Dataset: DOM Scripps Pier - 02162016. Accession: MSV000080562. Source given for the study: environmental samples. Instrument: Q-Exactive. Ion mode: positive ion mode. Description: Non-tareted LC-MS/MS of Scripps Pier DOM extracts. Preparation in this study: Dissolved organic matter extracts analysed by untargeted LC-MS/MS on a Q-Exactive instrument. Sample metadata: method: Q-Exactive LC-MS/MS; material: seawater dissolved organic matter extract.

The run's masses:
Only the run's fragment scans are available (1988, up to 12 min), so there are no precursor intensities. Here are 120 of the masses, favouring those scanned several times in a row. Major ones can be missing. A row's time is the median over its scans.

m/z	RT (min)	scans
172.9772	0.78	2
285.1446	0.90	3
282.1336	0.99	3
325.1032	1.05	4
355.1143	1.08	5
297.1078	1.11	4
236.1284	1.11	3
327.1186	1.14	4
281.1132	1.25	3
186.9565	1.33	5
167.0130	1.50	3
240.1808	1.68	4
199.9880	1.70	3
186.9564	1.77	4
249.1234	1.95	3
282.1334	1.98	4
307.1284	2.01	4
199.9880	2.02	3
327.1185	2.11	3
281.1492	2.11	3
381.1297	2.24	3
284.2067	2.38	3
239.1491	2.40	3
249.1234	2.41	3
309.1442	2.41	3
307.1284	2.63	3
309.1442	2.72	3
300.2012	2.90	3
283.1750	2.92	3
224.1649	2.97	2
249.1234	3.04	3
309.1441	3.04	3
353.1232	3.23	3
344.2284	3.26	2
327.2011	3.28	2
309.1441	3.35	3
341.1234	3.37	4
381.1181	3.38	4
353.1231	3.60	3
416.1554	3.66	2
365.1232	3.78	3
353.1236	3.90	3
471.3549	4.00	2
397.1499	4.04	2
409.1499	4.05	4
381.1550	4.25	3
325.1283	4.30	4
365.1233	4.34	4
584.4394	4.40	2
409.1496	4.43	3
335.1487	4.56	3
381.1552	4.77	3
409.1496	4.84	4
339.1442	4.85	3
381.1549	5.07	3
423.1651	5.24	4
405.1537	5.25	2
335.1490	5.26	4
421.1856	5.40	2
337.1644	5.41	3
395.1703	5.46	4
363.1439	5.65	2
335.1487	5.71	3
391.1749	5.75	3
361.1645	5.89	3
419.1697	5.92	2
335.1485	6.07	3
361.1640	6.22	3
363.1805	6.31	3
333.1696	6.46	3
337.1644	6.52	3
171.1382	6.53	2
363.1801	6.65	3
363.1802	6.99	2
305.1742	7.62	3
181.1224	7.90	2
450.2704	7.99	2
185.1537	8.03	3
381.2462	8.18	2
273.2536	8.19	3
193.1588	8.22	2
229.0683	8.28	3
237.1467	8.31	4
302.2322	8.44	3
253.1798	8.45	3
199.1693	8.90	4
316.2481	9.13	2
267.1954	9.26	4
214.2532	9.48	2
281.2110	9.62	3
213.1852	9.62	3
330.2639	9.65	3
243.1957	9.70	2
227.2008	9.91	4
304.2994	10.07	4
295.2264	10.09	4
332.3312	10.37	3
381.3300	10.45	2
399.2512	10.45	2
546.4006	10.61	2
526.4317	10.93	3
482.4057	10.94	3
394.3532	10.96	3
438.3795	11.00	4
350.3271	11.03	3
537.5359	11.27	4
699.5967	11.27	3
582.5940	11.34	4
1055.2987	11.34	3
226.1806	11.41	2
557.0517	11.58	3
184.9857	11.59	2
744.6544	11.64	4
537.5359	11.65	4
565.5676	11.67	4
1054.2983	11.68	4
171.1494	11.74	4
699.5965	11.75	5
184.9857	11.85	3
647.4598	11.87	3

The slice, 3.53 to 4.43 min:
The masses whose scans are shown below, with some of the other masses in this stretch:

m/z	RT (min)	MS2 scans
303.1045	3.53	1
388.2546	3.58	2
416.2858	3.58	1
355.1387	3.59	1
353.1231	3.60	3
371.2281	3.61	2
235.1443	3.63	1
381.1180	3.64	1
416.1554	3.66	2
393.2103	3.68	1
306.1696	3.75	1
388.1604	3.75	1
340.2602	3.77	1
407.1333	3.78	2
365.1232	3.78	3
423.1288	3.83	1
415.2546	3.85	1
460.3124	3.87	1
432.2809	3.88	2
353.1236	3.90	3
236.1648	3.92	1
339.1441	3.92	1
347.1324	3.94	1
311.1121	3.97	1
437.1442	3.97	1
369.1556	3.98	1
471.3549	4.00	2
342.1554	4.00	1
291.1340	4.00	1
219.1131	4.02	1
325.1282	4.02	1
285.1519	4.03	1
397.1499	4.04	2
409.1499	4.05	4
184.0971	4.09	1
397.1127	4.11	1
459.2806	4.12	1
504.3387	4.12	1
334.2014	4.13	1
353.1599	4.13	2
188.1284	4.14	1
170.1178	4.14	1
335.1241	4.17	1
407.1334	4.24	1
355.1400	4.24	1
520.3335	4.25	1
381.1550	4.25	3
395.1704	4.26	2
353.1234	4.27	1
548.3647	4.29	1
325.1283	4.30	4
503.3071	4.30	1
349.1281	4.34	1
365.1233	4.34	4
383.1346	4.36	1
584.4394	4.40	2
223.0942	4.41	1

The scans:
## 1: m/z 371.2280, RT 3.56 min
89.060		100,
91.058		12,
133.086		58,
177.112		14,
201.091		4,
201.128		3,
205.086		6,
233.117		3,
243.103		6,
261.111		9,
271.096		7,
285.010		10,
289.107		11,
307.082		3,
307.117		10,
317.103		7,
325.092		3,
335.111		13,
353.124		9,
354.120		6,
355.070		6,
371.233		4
[M+H]+ of C16H34O9; probably Octaethylene glycol, OCCOCCOCCOCCOCCOCCOCCOCCO or a near isomer.
Candidates for C16H34O9 [M+H]+, with the chance of each:
- Octaethylene glycol, OCCOCCOCCOCCOCCOCCOCCOCCO 0.36
- not listed 0.64
Annotated peaks:
- 371.233 C16H35O9+ precursor
- 177.112 C8H17O4+
- 133.086 C6H13O3+
- 89.060 C4H9O2+

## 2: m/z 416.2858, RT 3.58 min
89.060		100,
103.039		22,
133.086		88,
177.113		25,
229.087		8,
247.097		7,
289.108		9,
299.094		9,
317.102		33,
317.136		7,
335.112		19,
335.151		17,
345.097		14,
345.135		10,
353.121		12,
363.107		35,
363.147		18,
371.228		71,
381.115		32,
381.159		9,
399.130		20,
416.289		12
Likely formula C18H38O9 ([M+NH4]+, ion C18H42NO9+). Likely class: Organooxygen compounds.
Annotated peaks:
- 416.289 C18H42NO9+ precursor
- 371.228 C16H35O9+
- 177.113 C8H17O4+
- 133.086 C6H13O3+
- 103.039 C4H7O3+
- 89.060 C4H9O2+

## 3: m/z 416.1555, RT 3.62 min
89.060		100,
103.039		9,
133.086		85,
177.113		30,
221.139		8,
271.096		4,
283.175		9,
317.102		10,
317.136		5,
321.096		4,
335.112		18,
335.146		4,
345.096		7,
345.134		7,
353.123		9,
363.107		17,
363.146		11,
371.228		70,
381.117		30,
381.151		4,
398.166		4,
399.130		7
Likely formula C18H22O10 ([M+NH4]+, ion C18H26NO10+).
Annotated peaks:
- 399.130 C18H23O10+
- 363.107 C18H19O8+
- 353.123 C17H21O8+
- 345.096 C18H17O7+
- 335.112 C17H19O7+
- 317.102 C17H17O6+
- 221.139 C10H21O5+
- 177.113 C8H17O4+
- 133.086 C6H13O3+
- 103.039 C4H7O3+
- 89.060 C4H9O2+

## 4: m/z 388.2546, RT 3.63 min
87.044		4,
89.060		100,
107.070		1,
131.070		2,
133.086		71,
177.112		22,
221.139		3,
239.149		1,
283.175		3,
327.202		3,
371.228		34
Elutes with scan 1, and the two masses fit one molecule, C16H34O9, as [M+H]+ there and [M+NH4]+ here. C16H34O9, seen as [M+NH4]+; assigned to Octaethylene glycol, OCCOCCOCCOCCOCCOCCOCCOCCO.
Candidates for C16H34O9 [M+NH4]+, with the chance of each:
- Octaethylene glycol, OCCOCCOCCOCCOCCOCCOCCOCCO 0.92
- not listed 0.08
Annotated peaks:
- 371.228 C16H35O9+
- 177.112 C8H17O4+ (*CCOCCOCCOCCO)
- 133.086 C6H13O3+ (*CCOCCOCCO)
- 89.060 C4H9O2+ (*CCOCCO)

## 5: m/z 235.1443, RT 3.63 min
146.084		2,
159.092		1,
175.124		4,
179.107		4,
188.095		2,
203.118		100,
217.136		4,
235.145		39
Likely formula C13H18N2O2 ([M+H]+, ion C13H19N2O2+).
Annotated peaks:
- 235.145 C13H19N2O2+ precursor
- 203.118 C12H15N2O+
- 175.124 C11H15N2+

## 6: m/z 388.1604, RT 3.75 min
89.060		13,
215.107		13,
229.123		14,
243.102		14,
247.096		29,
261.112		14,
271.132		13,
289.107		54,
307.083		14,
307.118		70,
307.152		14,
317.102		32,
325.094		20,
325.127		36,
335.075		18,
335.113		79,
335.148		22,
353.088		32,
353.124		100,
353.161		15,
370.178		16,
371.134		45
Likely formula C17H22O9 ([M+NH4]+, ion C17H26NO9+).
Annotated peaks:
- 371.134 C17H23O9+
- 353.124 C17H21O8+
- 335.113 C17H19O7+
- 317.102 C17H17O6+
- 307.118 C16H19O6+
- 307.083 C15H15O7+
- 289.107 C16H17O5+
- 261.112 C15H17O4+
- 247.096 C14H15O4+
- 243.102 C15H15O3+
- 229.123 C15H17O2+
- 215.107 C14H15O2+
- 89.060 C4H9O2+

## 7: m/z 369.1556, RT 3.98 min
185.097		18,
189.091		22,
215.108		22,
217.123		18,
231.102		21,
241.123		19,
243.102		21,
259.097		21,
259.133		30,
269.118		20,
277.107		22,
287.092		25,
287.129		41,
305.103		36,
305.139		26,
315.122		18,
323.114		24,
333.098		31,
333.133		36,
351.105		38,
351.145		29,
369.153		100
Likely formula C18H24O8 ([M+H]+, ion C18H25O8+).
Annotated peaks:
- 369.153 C18H25O8+ precursor
- 351.145 C18H23O7+
- 333.133 C18H21O6+
- 323.114 C16H19O7+
- 315.122 C18H19O5+
- 305.139 C17H21O5+
- 305.103 C16H17O6+
- 287.129 C17H19O4+
- 287.092 C16H15O5+
- 277.107 C15H17O5+
- 269.118 C17H17O3+
- 259.133 C16H19O3+
- 259.097 C15H15O4+
- 243.102 C15H15O3+
- 241.123 C16H17O2+
- 231.102 C14H15O3+
- 217.123 C14H17O2+
- 215.108 C14H15O2+
- 189.091 C12H13O2+
- 185.097 C13H13O+

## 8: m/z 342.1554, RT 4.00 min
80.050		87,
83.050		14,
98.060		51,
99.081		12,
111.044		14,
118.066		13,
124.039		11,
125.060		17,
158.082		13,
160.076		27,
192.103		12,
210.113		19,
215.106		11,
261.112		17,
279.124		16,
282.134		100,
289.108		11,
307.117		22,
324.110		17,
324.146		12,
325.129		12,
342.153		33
Ion formula C16H24NO7+; adduct and structure open.
Annotated peaks:
- 342.153 C16H24NO7+ precursor
- 325.129 C16H21O7+
- 324.146 C16H22NO6+
- 307.117 C16H19O6+
- 289.108 C16H17O5+
- 282.134 C14H20NO5+
- 279.124 C15H19O5+
- 261.112 C15H17O4+
- 215.106 C14H15O2+
- 210.113 C11H16NO3+
- 192.103 C11H14NO2+
- 160.076 C10H10NO+
- 158.082 C7H12NO3+
- 125.060 C7H9O2+
- 124.039 C6H6NO2+
- 118.066 C8H8N+
- 111.044 C6H7O2+
- 99.081 C6H11O+
- 98.060 C5H8NO+
- 83.050 C5H7O+
- 80.050 C5H6N+

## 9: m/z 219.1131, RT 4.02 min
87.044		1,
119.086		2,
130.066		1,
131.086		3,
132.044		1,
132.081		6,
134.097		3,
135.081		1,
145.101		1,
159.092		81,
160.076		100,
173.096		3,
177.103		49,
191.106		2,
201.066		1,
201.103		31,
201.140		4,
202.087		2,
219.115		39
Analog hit: C5:0 Serotonin | CCCCC(=O)NCCc1c[nH]c2ccc(O)cc12 | [M+H]+ | delta -42.0470 | -C3H6. Formula C12H14N2O2, [M+H]+. The formula is firmer than the structure.
Annotated peaks:
- 219.115 C12H15N2O2+ precursor
- 202.087 C12H12NO2+
- 201.103 C12H13N2O+
- 177.103 C10H13N2O+
- 160.076 C10H10NO+
- 159.092 C10H11N2+
- 132.081 C9H10N+
- 132.044 C8H6NO+

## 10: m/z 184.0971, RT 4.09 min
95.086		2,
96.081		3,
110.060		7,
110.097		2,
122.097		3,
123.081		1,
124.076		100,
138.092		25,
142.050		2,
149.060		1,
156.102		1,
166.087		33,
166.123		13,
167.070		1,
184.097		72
Ion formula C9H14NO3+; adduct and structure open.
Annotated peaks:
- 184.097 C9H14NO3+ precursor
- 166.087 C9H12NO2+
- 138.092 C8H12NO+
- 124.076 C7H10NO+
- 110.060 C6H8NO+

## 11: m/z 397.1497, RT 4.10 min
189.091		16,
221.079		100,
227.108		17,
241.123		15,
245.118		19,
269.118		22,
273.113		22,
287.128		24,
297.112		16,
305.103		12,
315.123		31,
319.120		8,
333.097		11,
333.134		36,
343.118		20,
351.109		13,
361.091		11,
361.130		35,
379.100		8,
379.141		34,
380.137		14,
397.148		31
Likely formula C19H24O9 ([M+H]+, ion C19H25O9+).
Annotated peaks:
- 397.148 C19H25O9+ precursor
- 379.141 C19H23O8+
- 361.130 C19H21O7+
- 351.109 C17H19O8+
- 343.118 C19H19O6+
- 333.134 C18H21O6+
- 333.097 C17H17O7+
- 315.123 C18H19O5+
- 305.103 C16H17O6+
- 297.112 C18H17O4+
- 287.128 C17H19O4+
- 273.113 C16H17O4+
- 269.118 C17H17O3+
- 245.118 C15H17O3+
- 241.123 C16H17O2+
- 227.108 C15H15O2+
- 189.091 C12H13O2+

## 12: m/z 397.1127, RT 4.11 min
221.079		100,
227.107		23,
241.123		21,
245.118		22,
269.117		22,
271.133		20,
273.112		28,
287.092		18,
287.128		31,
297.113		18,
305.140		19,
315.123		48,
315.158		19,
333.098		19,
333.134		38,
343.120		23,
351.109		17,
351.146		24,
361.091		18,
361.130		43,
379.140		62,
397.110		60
Precursor loses 2 H2O to 361.091, CH2O2 to 351.109, CH2O2 + H2O to 333.098.

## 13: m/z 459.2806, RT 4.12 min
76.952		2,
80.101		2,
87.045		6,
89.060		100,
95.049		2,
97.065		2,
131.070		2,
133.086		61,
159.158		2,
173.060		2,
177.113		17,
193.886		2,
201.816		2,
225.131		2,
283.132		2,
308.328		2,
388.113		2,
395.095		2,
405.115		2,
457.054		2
C20H42O11, seen as [M+H]+; assigned to decaethylene glycol, OCCOCCOCCOCCOCCOCCOCCOCCOCCOCCO. Likely class: Organooxygen compounds.
Candidates for C20H42O11 [M+H]+, with the chance of each:
- decaethylene glycol, OCCOCCOCCOCCOCCOCCOCCOCCOCCOCCO 0.90
- not listed 0.10
Annotated peaks:
- 177.113 C8H17O4+ (*CCOCCOCCOCCO)
- 133.086 C6H13O3+ (*CCOCCOCCO)
- 89.060 C4H9O2+ (*CCOCCO)
- 87.045 C4H7O2+

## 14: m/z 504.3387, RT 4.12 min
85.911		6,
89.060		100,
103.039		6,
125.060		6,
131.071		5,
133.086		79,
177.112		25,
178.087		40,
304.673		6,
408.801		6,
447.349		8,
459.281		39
Ion formula C22H50NO11+; adduct and structure open.
Annotated peaks:
- 459.281 C20H43O11+
- 178.087 C10H12NO2+
- 177.112 C8H17O4+
- 133.086 C6H13O3+
- 131.071 C6H11O3+
- 125.060 C7H9O2+
- 103.039 C4H7O3+
- 89.060 C4H9O2+

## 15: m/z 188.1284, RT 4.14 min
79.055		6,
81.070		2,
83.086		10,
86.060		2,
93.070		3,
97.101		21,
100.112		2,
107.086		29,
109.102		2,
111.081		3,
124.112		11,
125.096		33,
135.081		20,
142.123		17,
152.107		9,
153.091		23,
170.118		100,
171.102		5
[M+H]+ of C9H17NO3; best candidate, uncertain: 9-amino-9-oxononanoic acid, NC(=O)CCCCCCCC(=O)O.
Candidates for C9H17NO3 [M+H]+, with the chance of each:
- 9-amino-9-oxononanoic acid, NC(=O)CCCCCCCC(=O)O 0.53
- 8-amino-7-oxononanoic acid, CC(N)C(=O)CCCCCC(=O)O 0.07
- 8-amino-2-methyl-8-oxooctanoic acid, CC(CCCCCC(N)=O)C(=O)O 0.05
- not listed 0.35
Annotated peaks:
- 171.102 C9H15O3+
- 170.118 C9H16NO2+
- 153.091 C9H13O2+
- 152.107 C9H14NO+
- 142.123 C8H16NO+
- 135.081 C9H11O+
- 125.096 C8H13O+
- 124.112 C8H14N+
- 107.086 C8H11+
- 97.101 C7H13+
- 83.086 C6H11+
- 79.055 C6H7+

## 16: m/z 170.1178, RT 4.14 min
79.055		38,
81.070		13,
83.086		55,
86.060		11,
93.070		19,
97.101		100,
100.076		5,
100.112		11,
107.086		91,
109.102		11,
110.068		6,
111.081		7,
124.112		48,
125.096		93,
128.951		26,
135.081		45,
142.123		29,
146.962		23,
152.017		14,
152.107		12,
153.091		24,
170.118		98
Appears at about the same time as scan 15, and together they fit one molecule, C9H17NO3, as [M+H]+ there and [M+H-H2O]+ here. So this ion is probably C9H16NO2+.
Annotated peaks:
- 170.118 C9H16NO2+ precursor
- 153.091 C9H13O2+
- 152.107 C9H14NO+
- 142.123 C8H16NO+
- 135.081 C9H11O+
- 125.096 C8H13O+
- 124.112 C8H14N+
- 111.081 C7H11O+
- 109.102 C8H13+
- 107.086 C8H11+
- 100.112 C6H14N+
- 100.076 C5H10NO+
- 97.101 C7H13+
- 93.070 C7H9+
- 86.060 C4H8NO+
- 83.086 C6H11+
- 81.070 C6H9+
- 79.055 C6H7+

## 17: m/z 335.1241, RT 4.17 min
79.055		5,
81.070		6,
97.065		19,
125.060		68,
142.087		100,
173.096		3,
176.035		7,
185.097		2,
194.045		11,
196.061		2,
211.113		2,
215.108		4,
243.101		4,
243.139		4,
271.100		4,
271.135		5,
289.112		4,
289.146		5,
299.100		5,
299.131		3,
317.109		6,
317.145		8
Best ion formula, uncertain: C16H19N2O6+.
Annotated peaks:
- 194.045 C9H8NO4+
- 176.035 C9H6NO3+
- 142.087 C7H12NO2+
- 125.060 C7H9O2+
- 97.065 C6H9O+
- 81.070 C6H9+
- 79.055 C6H7+

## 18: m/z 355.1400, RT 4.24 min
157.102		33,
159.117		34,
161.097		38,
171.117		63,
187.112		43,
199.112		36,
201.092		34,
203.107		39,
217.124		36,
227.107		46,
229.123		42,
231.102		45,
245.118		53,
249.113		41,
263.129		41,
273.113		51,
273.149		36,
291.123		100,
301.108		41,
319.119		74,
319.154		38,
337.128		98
Precursor loses 2 H2O to 319.119, 3 H2O to 301.108. Ranked ion formulas (unconfirmed): C17H23O8+ 0.61. Top candidate: [M+H]+ of C17H22O8. If C17H23O8+: assigned ions: 337.128 C17H21O7+, 319.119 C17H19O6+, 301.108 C17H17O5+, 291.123 C16H19O5+, 273.113 C16H17O4+, 263.129 C15H19O4+, 249.113 C14H17O4+, 245.118 C15H17O3+, 231.102 C14H15O3+, 229.123 C15H17O2+, 227.107 C15H15O2+, 217.124 C14H17O2+, 203.107 C13H15O2+, 201.092 C13H13O2+, 199.112 C14H15O+, 187.112 C13H15O+, 171.117 C13H15+, 161.097 C11H13O+, 159.117 C12H15+, 157.102 C12H13+.

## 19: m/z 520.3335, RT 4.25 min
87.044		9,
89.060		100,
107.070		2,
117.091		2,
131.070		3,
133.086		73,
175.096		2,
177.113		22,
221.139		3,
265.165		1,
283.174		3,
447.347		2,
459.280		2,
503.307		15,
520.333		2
[M+NH4]+ of undecaethylene glycol (C22H46O12); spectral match. OCCOCCOCCOCCOCCOCCOCCOCCOCCOCCOCCO.
Annotated peaks:
- 520.333 C22H50NO12+ precursor
- 503.307 C22H47O12+
- 221.139 C10H21O5+ (*CCOCCOCCOCCOCCO)
- 177.113 C8H17O4+ (*CCOCCOCCOCCO)
- 175.096 C8H15O4+
- 133.086 C6H13O3+ (*CCOCCOCCO)
- 131.070 C6H11O3+
- 89.060 C4H9O2+ (*CCOCCO)
- 87.044 C4H7O2+

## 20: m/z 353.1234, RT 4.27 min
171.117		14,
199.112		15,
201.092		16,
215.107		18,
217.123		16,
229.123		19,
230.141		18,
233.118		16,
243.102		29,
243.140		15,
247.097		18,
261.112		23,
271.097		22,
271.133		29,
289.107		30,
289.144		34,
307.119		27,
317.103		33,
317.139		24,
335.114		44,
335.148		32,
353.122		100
Probably not a sample metabolite as such: calcium adduct ion, CaC15H25N2O3S+.

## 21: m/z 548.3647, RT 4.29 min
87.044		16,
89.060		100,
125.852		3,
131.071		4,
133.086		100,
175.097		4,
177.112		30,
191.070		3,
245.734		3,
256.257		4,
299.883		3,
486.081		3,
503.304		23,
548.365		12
Likely formula C24H50O12 ([M+NH4]+, ion C24H54NO12+).
Candidates for C24H50O12 [M+NH4]+, with the chance of each:
- CCOCCOCCOCCOCCOCCOCCOCCOCCOCCOCCOCCO (in silico) 0.13
- not listed 0.87
Annotated peaks:
- 548.365 C24H54NO12+ precursor
- 177.112 C8H17O4+
- 133.086 C6H13O3+
- 131.071 C6H11O3+
- 89.060 C4H9O2+
- 87.044 C4H7O2+

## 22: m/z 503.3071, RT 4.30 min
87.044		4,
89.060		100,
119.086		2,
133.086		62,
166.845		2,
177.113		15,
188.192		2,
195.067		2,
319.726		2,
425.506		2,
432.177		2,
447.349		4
Comes out with scan 19, and the two masses fit one molecule, C22H46O12, as [M+NH4]+ there and [M+H]+ here. C22H46O12, seen as [M+H]+; assigned to undecaethylene glycol, OCCOCCOCCOCCOCCOCCOCCOCCOCCOCCOCCO. Likely class: Organooxygen compounds.
Candidates for C22H46O12 [M+H]+, with the chance of each:
- undecaethylene glycol, OCCOCCOCCOCCOCCOCCOCCOCCOCCOCCOCCO 0.94
- not listed 0.06
Annotated peaks:
- 177.113 C8H17O4+ (*CCOCCOCCOCCO)
- 133.086 C6H13O3+ (*CCOCCOCCO)
- 89.060 C4H9O2+ (*CCOCCO)

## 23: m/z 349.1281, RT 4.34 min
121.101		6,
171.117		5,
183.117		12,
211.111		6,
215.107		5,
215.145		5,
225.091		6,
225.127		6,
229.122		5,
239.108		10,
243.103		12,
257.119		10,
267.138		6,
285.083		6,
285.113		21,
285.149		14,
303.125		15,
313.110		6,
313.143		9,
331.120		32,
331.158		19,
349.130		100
Likely formula C18H20O7 ([M+H]+, ion C18H21O7+).
Annotated peaks:
- 349.130 C18H21O7+ precursor
- 285.113 C17H17O4+
- 257.119 C16H17O3+
- 243.103 C15H15O3+
- 239.108 C16H15O2+
- 229.122 C15H17O2+
- 225.127 C16H17O+
- 225.091 C15H13O2+
- 215.107 C14H15O2+
- 211.111 C15H15O+
- 183.117 C14H15+
- 171.117 C13H15+
- 121.101 C9H13+

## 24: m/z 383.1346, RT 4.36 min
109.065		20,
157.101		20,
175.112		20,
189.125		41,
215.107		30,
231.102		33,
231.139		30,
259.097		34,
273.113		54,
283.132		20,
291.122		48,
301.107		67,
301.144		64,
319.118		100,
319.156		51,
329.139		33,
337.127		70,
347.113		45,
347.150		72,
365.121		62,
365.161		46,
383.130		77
Best ion formula, uncertain: C18H23O9+.
Annotated peaks:
- 383.130 C18H23O9+ precursor
- 347.113 C18H19O7+
- 319.118 C17H19O6+
- 301.107 C17H17O5+
- 291.122 C16H19O5+
- 273.113 C16H17O4+
- 259.097 C15H15O4+
- 231.139 C15H19O2+
- 231.102 C14H15O3+
- 215.107 C14H15O2+
- 175.112 C12H15O+
- 157.101 C12H13+
- 109.065 C7H9O+

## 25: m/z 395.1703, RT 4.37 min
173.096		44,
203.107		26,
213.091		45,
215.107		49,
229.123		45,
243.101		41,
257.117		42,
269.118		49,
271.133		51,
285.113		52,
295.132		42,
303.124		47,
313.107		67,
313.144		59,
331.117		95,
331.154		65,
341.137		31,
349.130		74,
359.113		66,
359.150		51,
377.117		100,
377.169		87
Precursor loses 2 H2O to 359.150, C2H6O to 349.130, CH2O2 + H2O to 331.154, C6H12O6 to 215.107.

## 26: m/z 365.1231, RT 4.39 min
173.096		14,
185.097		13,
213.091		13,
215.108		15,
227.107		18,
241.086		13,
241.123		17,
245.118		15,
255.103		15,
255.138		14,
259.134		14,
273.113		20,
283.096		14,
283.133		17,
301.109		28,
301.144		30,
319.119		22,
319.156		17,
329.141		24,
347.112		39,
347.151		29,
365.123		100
Best ion formula, uncertain: C18H21O8+.
Annotated peaks:
- 365.123 C18H21O8+ precursor
- 347.112 C18H19O7+
- 319.119 C17H19O6+
- 301.109 C17H17O5+
- 283.096 C17H15O4+
- 273.113 C16H17O4+
- 259.134 C16H19O3+
- 255.103 C16H15O3+
- 245.118 C15H17O3+
- 241.123 C16H17O2+
- 241.086 C15H13O3+
- 227.107 C15H15O2+
- 215.108 C14H15O2+
- 213.091 C14H13O2+
- 185.097 C13H13O+
- 173.096 C12H13O+

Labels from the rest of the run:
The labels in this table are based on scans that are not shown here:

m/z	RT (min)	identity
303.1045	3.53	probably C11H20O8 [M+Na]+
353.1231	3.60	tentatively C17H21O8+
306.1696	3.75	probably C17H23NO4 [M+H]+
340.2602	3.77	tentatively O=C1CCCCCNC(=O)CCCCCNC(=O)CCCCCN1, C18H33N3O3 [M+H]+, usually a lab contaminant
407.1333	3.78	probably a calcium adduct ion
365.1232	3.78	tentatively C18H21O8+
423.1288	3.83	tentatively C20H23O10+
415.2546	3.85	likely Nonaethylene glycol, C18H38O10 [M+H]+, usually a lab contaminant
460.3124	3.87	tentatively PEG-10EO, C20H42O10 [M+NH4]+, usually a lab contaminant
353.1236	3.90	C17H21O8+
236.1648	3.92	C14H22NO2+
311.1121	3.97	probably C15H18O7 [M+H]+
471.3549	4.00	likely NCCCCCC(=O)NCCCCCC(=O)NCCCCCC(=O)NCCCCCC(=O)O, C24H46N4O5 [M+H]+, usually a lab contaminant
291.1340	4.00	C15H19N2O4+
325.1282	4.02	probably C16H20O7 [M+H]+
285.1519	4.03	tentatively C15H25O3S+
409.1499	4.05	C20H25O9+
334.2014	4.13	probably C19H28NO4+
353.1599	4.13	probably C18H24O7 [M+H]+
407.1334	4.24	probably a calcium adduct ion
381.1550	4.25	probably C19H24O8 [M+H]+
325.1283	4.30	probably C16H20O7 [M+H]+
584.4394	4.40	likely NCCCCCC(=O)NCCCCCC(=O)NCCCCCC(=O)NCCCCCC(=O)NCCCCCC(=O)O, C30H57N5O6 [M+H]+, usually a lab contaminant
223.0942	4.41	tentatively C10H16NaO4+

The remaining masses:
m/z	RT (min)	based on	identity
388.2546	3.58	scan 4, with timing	probably [M+NH4]+ of the molecule that gives 371.2281 (likely Octaethylene glycol or an isomer), usually a lab contaminant
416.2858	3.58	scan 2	probably C18H38O9 [M+NH4]+, in a PEG-type series, so probably a contaminant
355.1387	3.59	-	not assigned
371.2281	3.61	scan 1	likely Octaethylene glycol or an isomer, C16H34O9 [M+H]+, usually a lab contaminant
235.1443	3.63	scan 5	probably C13H18N2O2 [M+H]+
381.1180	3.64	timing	probably [M+H-H2O]+ of the molecule that gives 416.1554 (C18H22O10)
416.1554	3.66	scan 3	probably C18H22O10 [M+NH4]+
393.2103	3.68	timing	probably [M+Na]+ of the molecule that gives 371.2281 (likely Octaethylene glycol or an isomer), usually a lab contaminant
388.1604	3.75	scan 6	probably C17H22O9 [M+NH4]+
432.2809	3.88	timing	probably [M+NH4]+ of the molecule that gives 415.2546 (likely Nonaethylene glycol), usually a lab contaminant
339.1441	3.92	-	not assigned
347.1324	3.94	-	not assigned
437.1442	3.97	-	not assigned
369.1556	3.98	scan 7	probably C18H24O8 [M+H]+
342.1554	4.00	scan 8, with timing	probably [M+NH4]+ of the molecule that gives 325.1282 (C16H20O7)
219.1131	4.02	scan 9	probably C12H14N2O2 [M+H]+
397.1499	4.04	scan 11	probably C19H24O9 [M+H]+
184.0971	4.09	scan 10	C9H14NO3+
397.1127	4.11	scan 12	not assigned
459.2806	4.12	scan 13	decaethylene glycol, C20H42O11 [M+H]+, usually a lab contaminant
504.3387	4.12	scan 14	C22H50NO11+, in a PEG-type series, so probably a contaminant
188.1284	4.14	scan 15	tentatively 9-amino-9-oxononanoic acid, C9H17NO3 [M+H]+
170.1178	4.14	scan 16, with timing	probably [M+H-H2O]+ of the molecule that gives 188.1284 (tentatively 9-amino-9-oxononanoic acid)
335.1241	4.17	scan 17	tentatively C16H19N2O6+
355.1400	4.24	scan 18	not assigned
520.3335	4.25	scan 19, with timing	probably [M+NH4]+ of the molecule that gives 503.3071 (undecaethylene glycol), usually a lab contaminant
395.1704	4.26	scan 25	not assigned
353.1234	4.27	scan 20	probably a calcium adduct ion
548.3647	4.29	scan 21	probably C24H50O12 [M+NH4]+, in a PEG-type series, so probably a contaminant
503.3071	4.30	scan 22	undecaethylene glycol, C22H46O12 [M+H]+, usually a lab contaminant
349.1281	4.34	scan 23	probably C18H20O7 [M+H]+
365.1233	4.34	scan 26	tentatively C18H21O8+
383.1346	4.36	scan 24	tentatively C18H23O9+

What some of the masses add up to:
- At 3.61 min, 3 masses probably come from one molecule, likely Octaethylene glycol or an isomer (C16H34O9), usually a lab contaminant: 371.2281 [M+H]+, 393.2103 [M+Na]+ and 388.2546 [M+NH4]+.
- At 3.66 min, 2 masses probably come from one molecule, C18H22O10: 416.1554 [M+NH4]+ and 381.1180 [M+H-H2O]+.
- At 3.85 min, 2 masses probably come from one molecule, likely Nonaethylene glycol (C18H38O10), usually a lab contaminant: 415.2546 [M+H]+ and 432.2809 [M+NH4]+.
- At 4.02 min, 2 masses probably come from one molecule, C16H20O7: 325.1282 [M+H]+ and 342.1554 [M+NH4]+.
- At 4.14 min, 2 masses probably come from one molecule, tentatively 9-amino-9-oxononanoic acid (C9H17NO3): 188.1284 [M+H]+ and 170.1178 [M+H-H2O]+.
- At 4.30 min, 2 masses probably come from one molecule, undecaethylene glycol (C22H46O12), usually a lab contaminant: 503.3071 [M+H]+ and 520.3335 [M+NH4]+.